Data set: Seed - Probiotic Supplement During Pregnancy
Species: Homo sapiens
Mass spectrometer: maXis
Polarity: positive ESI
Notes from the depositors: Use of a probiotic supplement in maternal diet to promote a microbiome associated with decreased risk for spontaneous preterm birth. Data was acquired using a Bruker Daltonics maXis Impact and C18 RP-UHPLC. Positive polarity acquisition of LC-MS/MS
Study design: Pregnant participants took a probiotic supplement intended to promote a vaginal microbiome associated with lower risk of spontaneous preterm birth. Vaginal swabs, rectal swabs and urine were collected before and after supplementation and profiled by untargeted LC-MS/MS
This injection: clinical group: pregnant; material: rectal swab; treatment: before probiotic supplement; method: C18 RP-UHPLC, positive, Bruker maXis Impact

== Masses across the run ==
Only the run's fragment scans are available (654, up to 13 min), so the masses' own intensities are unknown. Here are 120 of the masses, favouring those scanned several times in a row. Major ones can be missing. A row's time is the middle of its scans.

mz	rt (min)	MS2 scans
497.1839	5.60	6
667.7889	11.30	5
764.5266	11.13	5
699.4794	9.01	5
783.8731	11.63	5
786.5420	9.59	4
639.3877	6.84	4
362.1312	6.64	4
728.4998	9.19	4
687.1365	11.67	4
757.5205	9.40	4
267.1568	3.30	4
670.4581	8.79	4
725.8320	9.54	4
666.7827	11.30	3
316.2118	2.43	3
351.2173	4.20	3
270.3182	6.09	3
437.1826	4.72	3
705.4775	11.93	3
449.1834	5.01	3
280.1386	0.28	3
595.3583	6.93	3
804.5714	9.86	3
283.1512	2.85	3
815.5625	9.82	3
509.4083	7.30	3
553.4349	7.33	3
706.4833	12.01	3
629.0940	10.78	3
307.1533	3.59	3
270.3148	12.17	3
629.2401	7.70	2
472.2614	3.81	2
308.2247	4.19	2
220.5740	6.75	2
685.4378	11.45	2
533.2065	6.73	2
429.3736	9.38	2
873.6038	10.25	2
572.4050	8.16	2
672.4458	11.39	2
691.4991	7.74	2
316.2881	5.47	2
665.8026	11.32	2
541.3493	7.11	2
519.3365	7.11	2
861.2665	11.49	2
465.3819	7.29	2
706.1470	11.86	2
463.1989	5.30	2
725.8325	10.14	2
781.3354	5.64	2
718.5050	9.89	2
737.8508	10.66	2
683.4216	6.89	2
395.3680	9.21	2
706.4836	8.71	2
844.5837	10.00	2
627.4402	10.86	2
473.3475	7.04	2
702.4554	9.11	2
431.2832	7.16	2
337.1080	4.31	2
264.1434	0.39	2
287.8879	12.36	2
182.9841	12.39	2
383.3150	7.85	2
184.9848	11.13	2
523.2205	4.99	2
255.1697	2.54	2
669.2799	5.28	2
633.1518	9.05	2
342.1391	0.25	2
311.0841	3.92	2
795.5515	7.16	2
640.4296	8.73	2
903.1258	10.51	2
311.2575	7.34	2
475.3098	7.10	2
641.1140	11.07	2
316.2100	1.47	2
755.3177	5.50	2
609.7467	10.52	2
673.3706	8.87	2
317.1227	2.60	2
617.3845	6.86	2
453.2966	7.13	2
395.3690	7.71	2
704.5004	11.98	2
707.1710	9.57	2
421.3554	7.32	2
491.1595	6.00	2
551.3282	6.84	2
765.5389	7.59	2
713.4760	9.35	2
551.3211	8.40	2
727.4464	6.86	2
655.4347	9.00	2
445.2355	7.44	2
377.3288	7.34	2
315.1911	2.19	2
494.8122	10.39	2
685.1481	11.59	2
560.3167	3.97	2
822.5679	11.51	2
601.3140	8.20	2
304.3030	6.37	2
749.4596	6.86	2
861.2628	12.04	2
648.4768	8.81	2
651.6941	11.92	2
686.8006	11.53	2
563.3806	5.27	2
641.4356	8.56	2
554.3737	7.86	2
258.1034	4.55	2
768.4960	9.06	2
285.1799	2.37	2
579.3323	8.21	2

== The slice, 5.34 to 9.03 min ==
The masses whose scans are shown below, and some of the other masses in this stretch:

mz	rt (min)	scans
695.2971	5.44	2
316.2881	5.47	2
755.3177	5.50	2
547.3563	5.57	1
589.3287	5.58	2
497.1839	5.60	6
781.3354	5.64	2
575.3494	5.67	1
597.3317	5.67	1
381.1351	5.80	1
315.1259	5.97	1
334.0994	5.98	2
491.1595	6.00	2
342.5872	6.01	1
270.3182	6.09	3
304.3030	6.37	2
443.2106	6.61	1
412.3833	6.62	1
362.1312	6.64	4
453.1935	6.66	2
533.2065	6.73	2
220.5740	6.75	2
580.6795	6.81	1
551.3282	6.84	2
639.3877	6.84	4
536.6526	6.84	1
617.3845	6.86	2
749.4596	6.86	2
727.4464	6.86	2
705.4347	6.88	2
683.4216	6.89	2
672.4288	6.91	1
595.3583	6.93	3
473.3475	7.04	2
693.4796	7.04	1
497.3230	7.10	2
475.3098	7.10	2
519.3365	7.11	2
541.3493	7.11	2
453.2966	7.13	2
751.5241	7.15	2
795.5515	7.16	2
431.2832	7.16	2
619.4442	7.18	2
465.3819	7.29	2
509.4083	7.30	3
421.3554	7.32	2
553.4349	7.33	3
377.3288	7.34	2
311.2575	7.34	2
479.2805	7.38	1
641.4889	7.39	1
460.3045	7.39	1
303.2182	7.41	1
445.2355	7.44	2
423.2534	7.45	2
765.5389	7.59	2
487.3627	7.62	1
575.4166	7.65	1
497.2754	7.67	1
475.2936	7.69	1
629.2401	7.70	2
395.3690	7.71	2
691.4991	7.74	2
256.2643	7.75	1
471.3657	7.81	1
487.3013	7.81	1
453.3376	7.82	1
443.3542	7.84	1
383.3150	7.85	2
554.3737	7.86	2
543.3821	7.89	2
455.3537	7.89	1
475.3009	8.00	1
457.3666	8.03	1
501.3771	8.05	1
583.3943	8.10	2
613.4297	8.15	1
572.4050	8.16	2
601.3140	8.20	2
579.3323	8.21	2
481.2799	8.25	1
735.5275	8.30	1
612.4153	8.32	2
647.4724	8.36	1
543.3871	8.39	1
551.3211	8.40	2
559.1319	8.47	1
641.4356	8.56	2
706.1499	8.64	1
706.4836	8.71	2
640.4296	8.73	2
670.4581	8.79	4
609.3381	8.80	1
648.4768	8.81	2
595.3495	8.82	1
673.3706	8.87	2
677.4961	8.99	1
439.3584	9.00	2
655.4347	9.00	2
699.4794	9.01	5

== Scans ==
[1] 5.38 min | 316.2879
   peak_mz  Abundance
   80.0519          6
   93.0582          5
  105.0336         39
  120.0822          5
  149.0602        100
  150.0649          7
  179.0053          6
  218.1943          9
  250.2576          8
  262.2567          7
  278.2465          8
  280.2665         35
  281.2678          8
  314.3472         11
Tentative composition C18H38NO3+. A better scan would help confirm this.

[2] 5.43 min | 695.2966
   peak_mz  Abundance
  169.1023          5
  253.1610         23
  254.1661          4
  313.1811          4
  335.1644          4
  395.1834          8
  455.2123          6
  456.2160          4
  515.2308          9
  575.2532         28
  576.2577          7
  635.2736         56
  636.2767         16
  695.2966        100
Precursor loses C2H4O2 to 635.2736, C6H12O6 to 515.2308. Tentative formulas, best first: C34H47O15+ 0.15. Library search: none.

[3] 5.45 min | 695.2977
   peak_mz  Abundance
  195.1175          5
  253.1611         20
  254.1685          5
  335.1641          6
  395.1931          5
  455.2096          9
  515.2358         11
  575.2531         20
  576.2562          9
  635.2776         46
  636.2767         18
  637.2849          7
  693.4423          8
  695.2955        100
Precursor loses C2H4O2 to 635.2776, C6H12O6 to 515.2358. No confident formula. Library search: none.

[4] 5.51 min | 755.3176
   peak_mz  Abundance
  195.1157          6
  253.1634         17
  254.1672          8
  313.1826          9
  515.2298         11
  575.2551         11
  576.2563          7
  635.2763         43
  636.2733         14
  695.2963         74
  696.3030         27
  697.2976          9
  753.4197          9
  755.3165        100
Precursor loses C2H4O2 to 695.2963, C6H12O6 to 575.2551. No confident formula. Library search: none.

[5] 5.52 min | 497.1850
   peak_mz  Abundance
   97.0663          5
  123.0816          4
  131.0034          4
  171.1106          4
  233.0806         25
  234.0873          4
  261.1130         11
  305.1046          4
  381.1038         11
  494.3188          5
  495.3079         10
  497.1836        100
Tentative composition C25H30NaO9+. A better scan would help confirm this. Confidence 0.72.
Annotated peaks: m/z 497.1836 C25H30NaO9+ (precursor); m/z 305.1046 C16H17O6+; m/z 123.0816 C8H11O+; m/z 97.0663 C6H9O+

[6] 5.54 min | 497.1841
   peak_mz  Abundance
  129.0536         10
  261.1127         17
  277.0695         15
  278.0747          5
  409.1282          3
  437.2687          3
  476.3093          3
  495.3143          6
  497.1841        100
Ion C25H30NaO9+, likely [M+Na]+ of C25H30O9; structure open. Confidence 0.85. Likely class: Benzene and substituted derivatives. A better scan would help confirm this.

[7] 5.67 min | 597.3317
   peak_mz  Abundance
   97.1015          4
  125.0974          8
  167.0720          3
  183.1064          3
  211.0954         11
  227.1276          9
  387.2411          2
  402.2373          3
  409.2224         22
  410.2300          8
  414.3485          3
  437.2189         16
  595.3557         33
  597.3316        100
Tentative composition C29H50NaO11+. A better scan would help confirm this. Confidence 0.84.
Annotated peaks: m/z 597.3316 C29H50NaO11+ (precursor); m/z 437.2189 C21H34NaO8+; m/z 387.2411 C20H35O7+; m/z 167.0720 C9H11O3+; m/z 125.0974 C8H13O+; m/z 97.1015 C7H13+

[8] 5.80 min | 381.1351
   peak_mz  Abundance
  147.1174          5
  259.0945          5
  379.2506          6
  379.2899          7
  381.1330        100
Tentative composition C20H22NaO6+. A better scan would help confirm this.

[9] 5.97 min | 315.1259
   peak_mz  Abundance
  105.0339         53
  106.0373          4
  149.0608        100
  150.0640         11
[M+H]+ of C18H18O5; probably Diethylene glycol dibenzoate, O=C(OCCOCCOC(=O)c1ccccc1)c1ccccc1 or a near isomer. Confidence 0.89.
Annotated peaks: m/z 149.0608 C9H9O2+; m/z 105.0339 C7H5O+
Candidates for C18H18O5 [M+H]+, with the chance of each: Diethylene glycol dibenzoate, O=C(OCCOCCOC(=O)c1ccccc1)c1ccccc1 (45%); not listed (55%)

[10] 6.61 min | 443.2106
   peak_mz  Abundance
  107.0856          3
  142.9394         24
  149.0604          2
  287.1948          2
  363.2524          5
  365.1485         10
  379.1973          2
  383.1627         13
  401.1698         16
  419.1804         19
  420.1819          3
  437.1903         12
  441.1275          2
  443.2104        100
Precursor loses SO3 to 363.2524. No confident formula. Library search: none.

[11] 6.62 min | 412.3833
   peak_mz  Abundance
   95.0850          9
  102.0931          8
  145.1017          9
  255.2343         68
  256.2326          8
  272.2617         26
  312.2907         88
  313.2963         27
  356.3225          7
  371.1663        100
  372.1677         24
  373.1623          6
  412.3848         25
Ion C25H50NO3+, likely [M+H]+ of C25H49NO3; structure open. Confidence 0.80. Likely class: Fatty Acyls.
Annotated peaks: m/z 312.2907 C19H38NO2+; m/z 272.2617 C16H34NO2+; m/z 255.2343 C16H31O2+; m/z 145.1017 C11H13+; m/z 102.0931 C5H12NO+; m/z 95.0850 C7H11+
Candidates for C25H49NO3 [M+H]+, with the chance of each: CCCCCCCCCCCCCC(=O)OCCN1C(C)(C)CC(O)CC1(C)C (in silico) (20%); not listed (80%)

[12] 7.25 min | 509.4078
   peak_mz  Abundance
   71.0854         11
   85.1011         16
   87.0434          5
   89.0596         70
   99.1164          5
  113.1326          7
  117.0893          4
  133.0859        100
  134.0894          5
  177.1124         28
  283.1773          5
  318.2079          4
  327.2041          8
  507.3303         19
Tentative composition C27H57O8+. Confidence 0.52.
Annotated peaks: m/z 327.2041 C14H31O8+; m/z 283.1773 C12H27O7+; m/z 113.1326 C8H17+; m/z 99.1164 C7H15+; m/z 87.0434 C4H7O2+; m/z 85.1011 C6H13+; m/z 71.0854 C5H11+
Candidates for C27H56O8 [M+H]+, with the chance of each: CCCCCCCCCCCCCOCCOCCOCCOCCOCCOCCOCCO (21%); CC(C)CCCCCCCCCCOCCOCCOCCOCCOCCOCCOCCO (4%); not listed (75%)

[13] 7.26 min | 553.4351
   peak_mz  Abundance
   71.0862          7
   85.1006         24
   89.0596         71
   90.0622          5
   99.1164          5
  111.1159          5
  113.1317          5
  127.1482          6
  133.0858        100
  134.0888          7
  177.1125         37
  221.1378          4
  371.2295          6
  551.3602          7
Ion C29H61O9+, likely [M+H]+ of C29H60O9; structure open. Confidence 0.90. Likely class: Organooxygen compounds. A better scan would help confirm this.
Annotated peaks: m/z 371.2295 C16H35O9+; m/z 221.1378 C10H21O5+; m/z 177.1125 C8H17O4+; m/z 133.0858 C6H13O3+; m/z 127.1482 C9H19+; m/z 113.1317 C8H17+; m/z 111.1159 C8H15+; m/z 99.1164 C7H15+; m/z 89.0596 C4H9O2+; m/z 85.1006 C6H13+; m/z 71.0862 C5H11+
Candidates for C29H60O9 [M+H]+, with the chance of each: CCCCCCCCCCCCCOCCOCCOCCOCCOCCOCCOCCOCCO (32%); CC(C)CCCCCCCCCCOCCOCCOCCOCCOCCOCCOCCOCCO (4%); not listed (64%)

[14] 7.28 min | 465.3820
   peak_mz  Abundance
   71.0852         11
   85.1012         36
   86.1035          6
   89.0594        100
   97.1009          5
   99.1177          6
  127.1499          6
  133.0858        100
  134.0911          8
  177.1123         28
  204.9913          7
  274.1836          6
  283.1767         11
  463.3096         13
[M+H]+ of C25H52O7; a weak lead is CCCCCCCCCCCCCOCCOCCOCCOCCOCCOCCO or something close to it. Confidence 0.50. Likely class: Organooxygen compounds.
Annotated peaks: m/z 283.1767 C12H27O7+; m/z 127.1499 C9H19+; m/z 99.1177 C7H15+; m/z 97.1009 C7H13+; m/z 85.1012 C6H13+; m/z 71.0852 C5H11+
Candidates for C25H52O7 [M+H]+, with the chance of each: CCCCCCCCCCCCCOCCOCCOCCOCCOCCOCCO (42%); CC(C)CCCCCCCCCCOCCOCCOCCOCCOCCOCCO (5%); not listed (53%)

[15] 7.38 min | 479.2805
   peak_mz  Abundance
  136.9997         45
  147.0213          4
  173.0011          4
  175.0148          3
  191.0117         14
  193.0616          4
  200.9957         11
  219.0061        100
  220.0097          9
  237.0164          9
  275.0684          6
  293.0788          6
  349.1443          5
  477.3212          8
Tentative formulas, best first: C23H44O8P+ 0.15. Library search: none.

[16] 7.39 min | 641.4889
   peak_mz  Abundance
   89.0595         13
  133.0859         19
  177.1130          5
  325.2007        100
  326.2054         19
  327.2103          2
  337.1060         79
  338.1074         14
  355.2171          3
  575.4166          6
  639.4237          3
Ion C33H69O11+, likely [M+H]+ of C33H68O11; structure open. A better scan would help confirm this. Confidence 0.80.
Annotated peaks: m/z 575.4166 C31H59O9+; m/z 325.2007 C18H29O5+; m/z 177.1130 C8H17O4+; m/z 133.0859 C6H13O3+; m/z 89.0595 C4H9O2+
Candidates for C33H68O11 [M+H]+, with the chance of each: C13-Alcohol-10-ethoxylate, CCCCCCCCCCCCCOCCOCCOCCOCCOCCOCCOCCOCCOCCOCCO (22%); not listed (78%)

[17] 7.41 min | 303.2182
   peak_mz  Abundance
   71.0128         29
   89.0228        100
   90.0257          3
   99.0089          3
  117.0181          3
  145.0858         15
[M+H]+ of C16H30O5; best candidate, uncertain: dibutyl 2-butoxybutanedioate, CCCCOC(=O)CC(OCCCC)C(=O)OCCCC. Confidence 0.59.
Annotated peaks: m/z 145.0858 C7H13O3+; m/z 89.0228 C3H5O3+; m/z 71.0128 C3H3O2+
Candidates for C16H30O5 [M+H]+, with the chance of each: dibutyl 2-butoxybutanedioate, CCCCOC(=O)CC(OCCCC)C(=O)OCCCC (59%); bis(2-methylpropyl) 2-(2-methylpropoxy)butanedioate, CC(C)COC(=O)CC(OCC(C)C)C(=O)OCC(C)C (9%); not listed (32%)

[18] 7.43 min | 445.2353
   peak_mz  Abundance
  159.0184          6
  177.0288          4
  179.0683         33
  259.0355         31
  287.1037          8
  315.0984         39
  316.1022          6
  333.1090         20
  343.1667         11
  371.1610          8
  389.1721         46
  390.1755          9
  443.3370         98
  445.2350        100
Tentative composition C20H39NaO7P+. Confidence 0.90.
Annotated peaks: m/z 445.2350 C20H39NaO7P+ (precursor); m/z 389.1721 C16H31NaO7P+; m/z 371.1610 C16H29NaO6P+; m/z 333.1090 C12H23NaO7P+; m/z 315.0984 C12H21NaO6P+; m/z 287.1037 C11H21NaO5P+; m/z 259.0355 C8H13NaO6P+; m/z 179.0683 C8H12NaO3+; m/z 177.0288 C4H11NaO4P+; m/z 159.0184 C4H9NaO3P+

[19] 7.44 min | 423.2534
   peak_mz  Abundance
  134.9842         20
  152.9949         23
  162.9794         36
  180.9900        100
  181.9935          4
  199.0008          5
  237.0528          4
[M+H]+ of C20H39O7P; best candidate, uncertain: dibutyl 2-dibutoxyphosphorylbutanedioate, CCCCOC(=O)CC(C(=O)OCCCC)P(=O)(OCCCC)OCCCC. Confidence 0.64. Likely class: Organic phosphonic acids and derivatives.
Annotated peaks: m/z 237.0528 C8H14O6P+; m/z 180.9900 C4H6O6P+; m/z 162.9794 C4H4O5P+; m/z 152.9949 C3H6O5P+; m/z 134.9842 C3H4O4P+
Candidates for C20H39O7P [M+H]+, with the chance of each: dibutyl 2-dibutoxyphosphorylbutanedioate, CCCCOC(=O)CC(C(=O)OCCCC)P(=O)(OCCCC)OCCCC (64%); not listed (36%)

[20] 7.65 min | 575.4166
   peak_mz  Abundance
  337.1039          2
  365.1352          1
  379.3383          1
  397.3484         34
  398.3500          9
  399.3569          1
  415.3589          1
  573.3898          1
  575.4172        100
Ion C29H60NaO9+, likely [M+Na]+ of C29H60O9; structure open. Confidence 0.79. Likely class: Organooxygen compounds. This ion alone may not settle the call.

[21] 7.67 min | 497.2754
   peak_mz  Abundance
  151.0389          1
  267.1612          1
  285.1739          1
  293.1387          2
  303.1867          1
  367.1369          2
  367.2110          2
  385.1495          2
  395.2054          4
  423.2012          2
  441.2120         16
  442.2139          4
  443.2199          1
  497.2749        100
The ion is C28H43NaO4P+. This ion alone may not settle the call.

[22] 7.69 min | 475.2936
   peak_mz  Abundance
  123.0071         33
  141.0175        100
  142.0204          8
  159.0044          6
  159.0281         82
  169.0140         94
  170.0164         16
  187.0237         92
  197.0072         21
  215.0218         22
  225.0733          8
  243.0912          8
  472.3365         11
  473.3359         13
Tentative composition C28H44O4P+. A better scan would help confirm this. Some main peaks are unassigned, so the spectrum may be mixed.

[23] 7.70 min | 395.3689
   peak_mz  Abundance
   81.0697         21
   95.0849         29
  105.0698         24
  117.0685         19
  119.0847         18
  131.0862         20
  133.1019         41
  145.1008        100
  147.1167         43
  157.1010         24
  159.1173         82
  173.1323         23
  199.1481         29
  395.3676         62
Tentative composition C29H47+. Confidence 0.88. Likely class: Steroids and steroid derivatives.
Annotated peaks: m/z 395.3676 C29H47+ (precursor); m/z 199.1481 C15H19+; m/z 173.1323 C13H17+; m/z 159.1173 C12H15+; m/z 157.1010 C12H13+; m/z 147.1167 C11H15+; m/z 145.1008 C11H13+; m/z 133.1019 C10H13+; m/z 131.0862 C10H11+; m/z 119.0847 C9H11+; m/z 117.0685 C9H9+; m/z 105.0698 C8H9+; m/z 95.0849 C7H11+; m/z 81.0697 C6H9+
Candidates, with the chance of each: Ikshusterol, CCC(CCC(C)C1CCC2C3C(O)C=C4CC(O)CCC4(C)C3CCC12C)C(C)C as [M+H-2H2O]+ (19%); Stigmast-4-ene-3,6-diol, CCC(CCC(C)C1CCC2C3CC(O)C4=CC(O)CCC4(C)C3CCC12C)C(C)C as [M+H-2H2O]+ (4%); CCC(CCC(C)C1CCC2C3C=CC4=CC=CCC4(C)C3CCC12C)C(C)C as [M+H]+ (4%); not listed (73%)

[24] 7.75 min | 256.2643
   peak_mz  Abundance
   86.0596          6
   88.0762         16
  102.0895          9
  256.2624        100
[M+H]+ of C16H33NO; a weak lead is Palmitamide, CCCCCCCCCCCCCCCC(N)=O or something close to it. Confidence 0.53.
Annotated peaks: m/z 256.2624 C16H34NO+ (precursor); m/z 88.0762 C4H10NO+; m/z 86.0596 C4H8NO+
Candidates for C16H33NO [M+H]+, with the chance of each: Palmitamide, CCCCCCCCCCCCCCCC(N)=O (37%); N-(12-methyltridecyl)acetamide, CC(=O)NCCCCCCCCCCCC(C)C (5%); N-dodecylbutanamide, CCCCCCCCCCCCNC(=O)CCC (4%); N-tetradecylacetamide, CCCCCCCCCCCCCCNC(C)=O (4%); N-methylpentadecanamide, CCCCCCCCCCCCCCC(=O)NC (4%); not listed (46%)

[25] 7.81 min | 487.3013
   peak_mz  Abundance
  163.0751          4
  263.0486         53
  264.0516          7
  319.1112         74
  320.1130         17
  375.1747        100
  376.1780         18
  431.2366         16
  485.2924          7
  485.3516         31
[M+H]+ of C29H43O4P; best candidate, uncertain: CC(C)(C)c1cc2c(c(C(C)(C)C)c1)OP(=O)(O)Oc1c(cc(C(C)(C)C)cc1C(C)(C)C)C2. Confidence 0.57.
Annotated peaks: m/z 431.2366 C25H36O4P+; m/z 375.1747 C21H28O4P+; m/z 319.1112 C17H20O4P+
Candidates for C29H43O4P [M+H]+, with the chance of each: CC(C)(C)c1cc2c(c(C(C)(C)C)c1)OP(=O)(O)Oc1c(cc(C(C)(C)C)cc1C(C)(C)C)C2 (57%); not listed (43%)

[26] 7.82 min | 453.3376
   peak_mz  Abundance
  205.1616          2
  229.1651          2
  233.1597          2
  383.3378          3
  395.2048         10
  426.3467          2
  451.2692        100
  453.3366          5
Tentative composition C30H45O3+. A better scan would help confirm this. Some main peaks are unassigned, so the spectrum may be mixed.

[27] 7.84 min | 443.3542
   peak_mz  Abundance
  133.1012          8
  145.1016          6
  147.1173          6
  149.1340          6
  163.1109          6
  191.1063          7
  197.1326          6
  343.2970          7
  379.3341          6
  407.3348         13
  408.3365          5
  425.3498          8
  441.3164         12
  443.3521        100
Tentative composition C29H47O3+. Confidence 0.82.
Annotated peaks: m/z 443.3521 C29H47O3+ (precursor); m/z 407.3348 C29H43O+; m/z 379.3341 C28H43+; m/z 343.2970 C24H39O+; m/z 197.1326 C15H17+; m/z 191.1063 C12H15O2+; m/z 163.1109 C11H15O+; m/z 149.1340 C11H17+; m/z 147.1173 C11H15+; m/z 145.1016 C11H13+; m/z 133.1012 C10H13+

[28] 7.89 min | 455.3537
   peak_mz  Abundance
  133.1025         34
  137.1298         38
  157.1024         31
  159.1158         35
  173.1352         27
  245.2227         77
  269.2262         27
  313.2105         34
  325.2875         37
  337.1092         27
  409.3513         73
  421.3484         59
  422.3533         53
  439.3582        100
The ion is C30H47O3+.

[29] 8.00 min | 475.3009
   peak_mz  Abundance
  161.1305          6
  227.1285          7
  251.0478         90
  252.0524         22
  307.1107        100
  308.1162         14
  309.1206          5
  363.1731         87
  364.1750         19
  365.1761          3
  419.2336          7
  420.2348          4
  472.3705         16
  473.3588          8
Ion C28H44O4P+, likely [M+H]+ of C28H43O4P; structure open. Confidence 0.89. Likely class: Organic phosphoric acids and derivatives.
Annotated peaks: m/z 419.2336 C24H36O4P+; m/z 363.1731 C20H28O4P+; m/z 307.1107 C16H20O4P+

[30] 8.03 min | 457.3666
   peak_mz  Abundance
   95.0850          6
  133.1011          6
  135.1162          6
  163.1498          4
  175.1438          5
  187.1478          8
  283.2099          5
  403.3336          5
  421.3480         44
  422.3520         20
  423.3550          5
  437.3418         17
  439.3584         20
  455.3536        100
Tentative composition C30H49O3+. A better scan would help confirm this.

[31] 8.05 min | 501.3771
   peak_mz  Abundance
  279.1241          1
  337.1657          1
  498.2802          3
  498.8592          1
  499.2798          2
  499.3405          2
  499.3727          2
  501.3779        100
Tentative composition C28H53O7+. This ion alone may not settle the call.

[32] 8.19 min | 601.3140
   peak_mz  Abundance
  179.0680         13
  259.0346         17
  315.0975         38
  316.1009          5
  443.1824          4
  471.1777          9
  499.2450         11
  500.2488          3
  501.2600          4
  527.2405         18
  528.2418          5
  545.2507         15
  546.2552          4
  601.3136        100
Ion C28H51NaO10P+, likely [M+Na]+ of C28H51O10P; structure open. A better scan would help confirm this. Confidence 0.77.
Annotated peaks: m/z 601.3136 C28H51NaO10P+ (precursor); m/z 545.2507 C24H43NaO10P+; m/z 527.2405 C24H41NaO9P+; m/z 471.1777 C20H33NaO9P+; m/z 443.1824 C19H33NaO8P+; m/z 179.0680 C8H12NaO3+

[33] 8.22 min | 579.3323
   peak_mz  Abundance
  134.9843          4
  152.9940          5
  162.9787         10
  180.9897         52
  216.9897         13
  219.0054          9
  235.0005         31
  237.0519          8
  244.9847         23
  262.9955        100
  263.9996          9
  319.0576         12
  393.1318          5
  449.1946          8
Comes out with scan 32, and the two masses fit one molecule, C28H51O10P, as [M+Na]+ there and [M+H]+ here. The ion is then C28H52O10P+.
Annotated peaks: m/z 449.1946 C20H34O9P+; m/z 393.1318 C16H26O9P+; m/z 244.9847 C8H6O7P+; m/z 237.0519 C8H14O6P+; m/z 216.9897 C7H6O6P+; m/z 180.9897 C4H6O6P+; m/z 162.9787 C4H4O5P+; m/z 152.9940 C3H6O5P+; m/z 134.9843 C3H4O4P+
Candidates for C28H51O10P [M+H]+, with the chance of each: CCCCOC(=O)CC(C(=O)OCCCC)P(=O)(OCCCC)C(CC(=O)OCCCC)C(=O)OCCCC (in silico) (13%); not listed (87%)

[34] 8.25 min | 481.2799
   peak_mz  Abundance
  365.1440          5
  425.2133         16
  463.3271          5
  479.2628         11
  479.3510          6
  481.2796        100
Tentative composition C32H37N2O2+. A better scan would help confirm this.

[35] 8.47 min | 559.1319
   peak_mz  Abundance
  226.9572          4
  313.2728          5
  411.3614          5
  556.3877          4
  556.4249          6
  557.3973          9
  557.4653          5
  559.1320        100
Likely siloxane background ion. A better scan would help confirm this. Confidence 0.93.

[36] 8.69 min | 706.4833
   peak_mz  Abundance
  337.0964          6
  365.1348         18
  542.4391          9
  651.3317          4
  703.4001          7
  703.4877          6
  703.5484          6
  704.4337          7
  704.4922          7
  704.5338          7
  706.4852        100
Tentative composition C40H69NO7P+. A better scan would help confirm this.

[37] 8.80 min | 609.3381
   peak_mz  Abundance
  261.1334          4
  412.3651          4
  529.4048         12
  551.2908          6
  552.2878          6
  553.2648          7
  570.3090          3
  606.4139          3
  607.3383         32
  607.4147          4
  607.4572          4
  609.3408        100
Likely siloxane background ion. A better scan would help confirm this. Confidence 0.91.

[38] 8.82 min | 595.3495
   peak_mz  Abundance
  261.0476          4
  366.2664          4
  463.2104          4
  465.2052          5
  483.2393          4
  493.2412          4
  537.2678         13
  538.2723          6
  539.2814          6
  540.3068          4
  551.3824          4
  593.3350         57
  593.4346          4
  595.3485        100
Tentative composition C30H52NaO10+.

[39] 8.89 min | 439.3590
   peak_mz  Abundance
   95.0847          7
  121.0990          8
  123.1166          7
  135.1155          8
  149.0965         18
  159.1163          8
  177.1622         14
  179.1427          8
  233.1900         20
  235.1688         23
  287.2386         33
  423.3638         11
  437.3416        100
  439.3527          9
Tentative composition C30H47O2+.

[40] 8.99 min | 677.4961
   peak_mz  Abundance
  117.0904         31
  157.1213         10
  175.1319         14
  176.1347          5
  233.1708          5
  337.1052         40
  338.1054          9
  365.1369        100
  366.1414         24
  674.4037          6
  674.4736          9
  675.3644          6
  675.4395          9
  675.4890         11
Tentative formulas, best first: C38H70NaO8+ 0.16. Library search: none.

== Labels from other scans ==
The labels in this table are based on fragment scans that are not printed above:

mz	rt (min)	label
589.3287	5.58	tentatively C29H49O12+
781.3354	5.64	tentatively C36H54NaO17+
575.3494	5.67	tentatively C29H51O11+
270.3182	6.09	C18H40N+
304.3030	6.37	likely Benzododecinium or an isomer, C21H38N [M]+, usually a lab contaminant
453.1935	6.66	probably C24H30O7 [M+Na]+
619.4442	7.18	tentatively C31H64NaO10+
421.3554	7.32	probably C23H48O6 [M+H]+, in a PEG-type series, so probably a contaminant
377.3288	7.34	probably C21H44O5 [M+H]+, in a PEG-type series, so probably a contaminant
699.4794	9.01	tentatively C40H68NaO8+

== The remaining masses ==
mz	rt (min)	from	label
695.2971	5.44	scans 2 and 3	not assigned
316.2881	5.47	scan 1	tentatively C18H38NO3+
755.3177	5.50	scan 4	not assigned
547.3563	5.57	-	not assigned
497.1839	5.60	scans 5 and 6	probably C25H30O9 [M+Na]+
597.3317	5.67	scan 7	tentatively C29H50NaO11+
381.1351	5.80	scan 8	tentatively C20H22NaO6+
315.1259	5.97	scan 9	likely Diethylene glycol dibenzoate or an isomer, C18H18O5 [M+H]+, usually a lab contaminant
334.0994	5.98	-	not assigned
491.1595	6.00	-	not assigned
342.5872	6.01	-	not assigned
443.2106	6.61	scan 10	not assigned
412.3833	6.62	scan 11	probably C25H49NO3 [M+H]+
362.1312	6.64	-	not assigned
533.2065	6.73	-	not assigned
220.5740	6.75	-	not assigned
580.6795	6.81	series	likely a PEG-type polymer or detergent, one of a series with steps of C2H4O
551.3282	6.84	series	likely a PEG-type polymer or detergent, one of a series with steps of C2H4O
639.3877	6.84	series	likely a PEG-type polymer or detergent, one of a series with steps of C2H4O
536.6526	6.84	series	likely a PEG-type polymer or detergent, one of a series with steps of C2H4O
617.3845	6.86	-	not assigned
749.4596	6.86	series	likely a PEG-type polymer or detergent, one of a series with steps of C2H4O
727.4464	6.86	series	likely a PEG-type polymer or detergent, one of a series with steps of C2H4O
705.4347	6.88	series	likely a PEG-type polymer or detergent, one of a series with steps of C2H4O
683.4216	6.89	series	likely a PEG-type polymer or detergent, one of a series with steps of C2H4O
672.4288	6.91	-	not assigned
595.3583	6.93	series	likely a PEG-type polymer or detergent, one of a series with steps of C2H4O
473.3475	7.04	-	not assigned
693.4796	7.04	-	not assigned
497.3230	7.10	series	likely a PEG-type polymer or detergent, one of a series with steps of C2H4O
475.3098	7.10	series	likely a PEG-type polymer or detergent, one of a series with steps of C2H4O
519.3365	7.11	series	likely a PEG-type polymer or detergent, one of a series with steps of C2H4O
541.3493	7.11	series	likely a PEG-type polymer or detergent, one of a series with steps of C2H4O
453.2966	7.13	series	likely a PEG-type polymer or detergent, one of a series with steps of C2H4O
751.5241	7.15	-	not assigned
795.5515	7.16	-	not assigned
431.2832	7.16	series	likely a PEG-type polymer or detergent, one of a series with steps of C2H4O
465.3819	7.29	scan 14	tentatively CCCCCCCCCCCCCOCCOCCOCCOCCOCCOCCO or an isomer, C25H52O7 [M+H]+, usually a lab contaminant
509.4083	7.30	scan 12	tentatively C27H57O8+, in a PEG-type series, so probably a contaminant
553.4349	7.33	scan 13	probably C29H60O9 [M+H]+, in a PEG-type series, so probably a contaminant
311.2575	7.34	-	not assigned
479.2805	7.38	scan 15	not assigned
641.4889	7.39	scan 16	probably C33H68O11 [M+H]+, in a PEG-type series, so probably a contaminant
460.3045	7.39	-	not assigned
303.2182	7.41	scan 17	tentatively dibutyl 2-butoxybutanedioate, C16H30O5 [M+H]+, usually a lab contaminant
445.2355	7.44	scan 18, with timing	probably [M+Na]+ of the molecule that gives 423.2534 (tentatively dibutyl 2-dibutoxyphosphorylbutanedioate), usually a lab contaminant
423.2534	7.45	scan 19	tentatively dibutyl 2-dibutoxyphosphorylbutanedioate, C20H39O7P [M+H]+, usually a lab contaminant
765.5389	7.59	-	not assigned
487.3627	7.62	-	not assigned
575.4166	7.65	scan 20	probably C29H60O9 [M+Na]+
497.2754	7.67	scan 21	probably C28H43NaO4P+
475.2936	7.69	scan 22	tentatively C28H44O4P+ (the spectrum may be mixed)
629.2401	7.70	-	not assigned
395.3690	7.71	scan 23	tentatively C29H47+
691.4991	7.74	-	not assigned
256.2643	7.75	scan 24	tentatively Palmitamide or an isomer, C16H33NO [M+H]+, usually a lab contaminant
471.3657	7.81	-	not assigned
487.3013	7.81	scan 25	tentatively CC(C)(C)c1cc2c(c(C(C)(C)C)c1)OP(=O)(O)Oc1c(cc(C(C)(C)C)cc1C(C)(C)C)C2, C29H43O4P [M+H]+, usually a lab contaminant
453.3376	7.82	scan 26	tentatively C30H45O3+ (the spectrum may be mixed)
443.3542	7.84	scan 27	tentatively C29H47O3+
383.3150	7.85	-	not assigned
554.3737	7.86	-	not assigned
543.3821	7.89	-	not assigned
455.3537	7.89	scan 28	probably C30H47O3+
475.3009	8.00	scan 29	probably C28H43O4P [M+H]+
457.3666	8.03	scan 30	tentatively C30H49O3+
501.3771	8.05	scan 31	tentatively C28H53O7+, in a PEG-type series, so probably a contaminant
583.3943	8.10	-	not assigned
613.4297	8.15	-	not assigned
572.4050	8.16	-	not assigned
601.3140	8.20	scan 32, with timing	probably [M+Na]+ of the molecule that gives 579.3323 (C28H51O10P)
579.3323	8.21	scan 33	probably C28H51O10P [M+H]+
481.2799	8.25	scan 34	tentatively C32H37N2O2+
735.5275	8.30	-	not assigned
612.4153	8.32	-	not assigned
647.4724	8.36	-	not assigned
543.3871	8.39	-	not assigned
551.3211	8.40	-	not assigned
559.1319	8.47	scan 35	probably a siloxane background ion
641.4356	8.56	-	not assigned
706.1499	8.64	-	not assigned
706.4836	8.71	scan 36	tentatively C40H69NO7P+
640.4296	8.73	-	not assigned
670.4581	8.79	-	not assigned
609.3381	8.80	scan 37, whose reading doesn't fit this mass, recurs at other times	not assigned (perhaps background, or a peak's tail)
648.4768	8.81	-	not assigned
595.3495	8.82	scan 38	tentatively C30H52NaO10+
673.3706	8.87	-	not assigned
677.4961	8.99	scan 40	not assigned
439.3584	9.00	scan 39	tentatively C30H47O2+
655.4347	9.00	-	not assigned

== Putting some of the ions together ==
- At 7.45 min, 2 masses probably come from one molecule, tentatively dibutyl 2-dibutoxyphosphorylbutanedioate (C20H39O7P), usually a lab contaminant: 423.2534 [M+H]+ and 445.2355 [M+Na]+.
- At 8.21 min, 2 masses probably come from one molecule, C28H51O10P: 579.3323 [M+H]+ and 601.3140 [M+Na]+.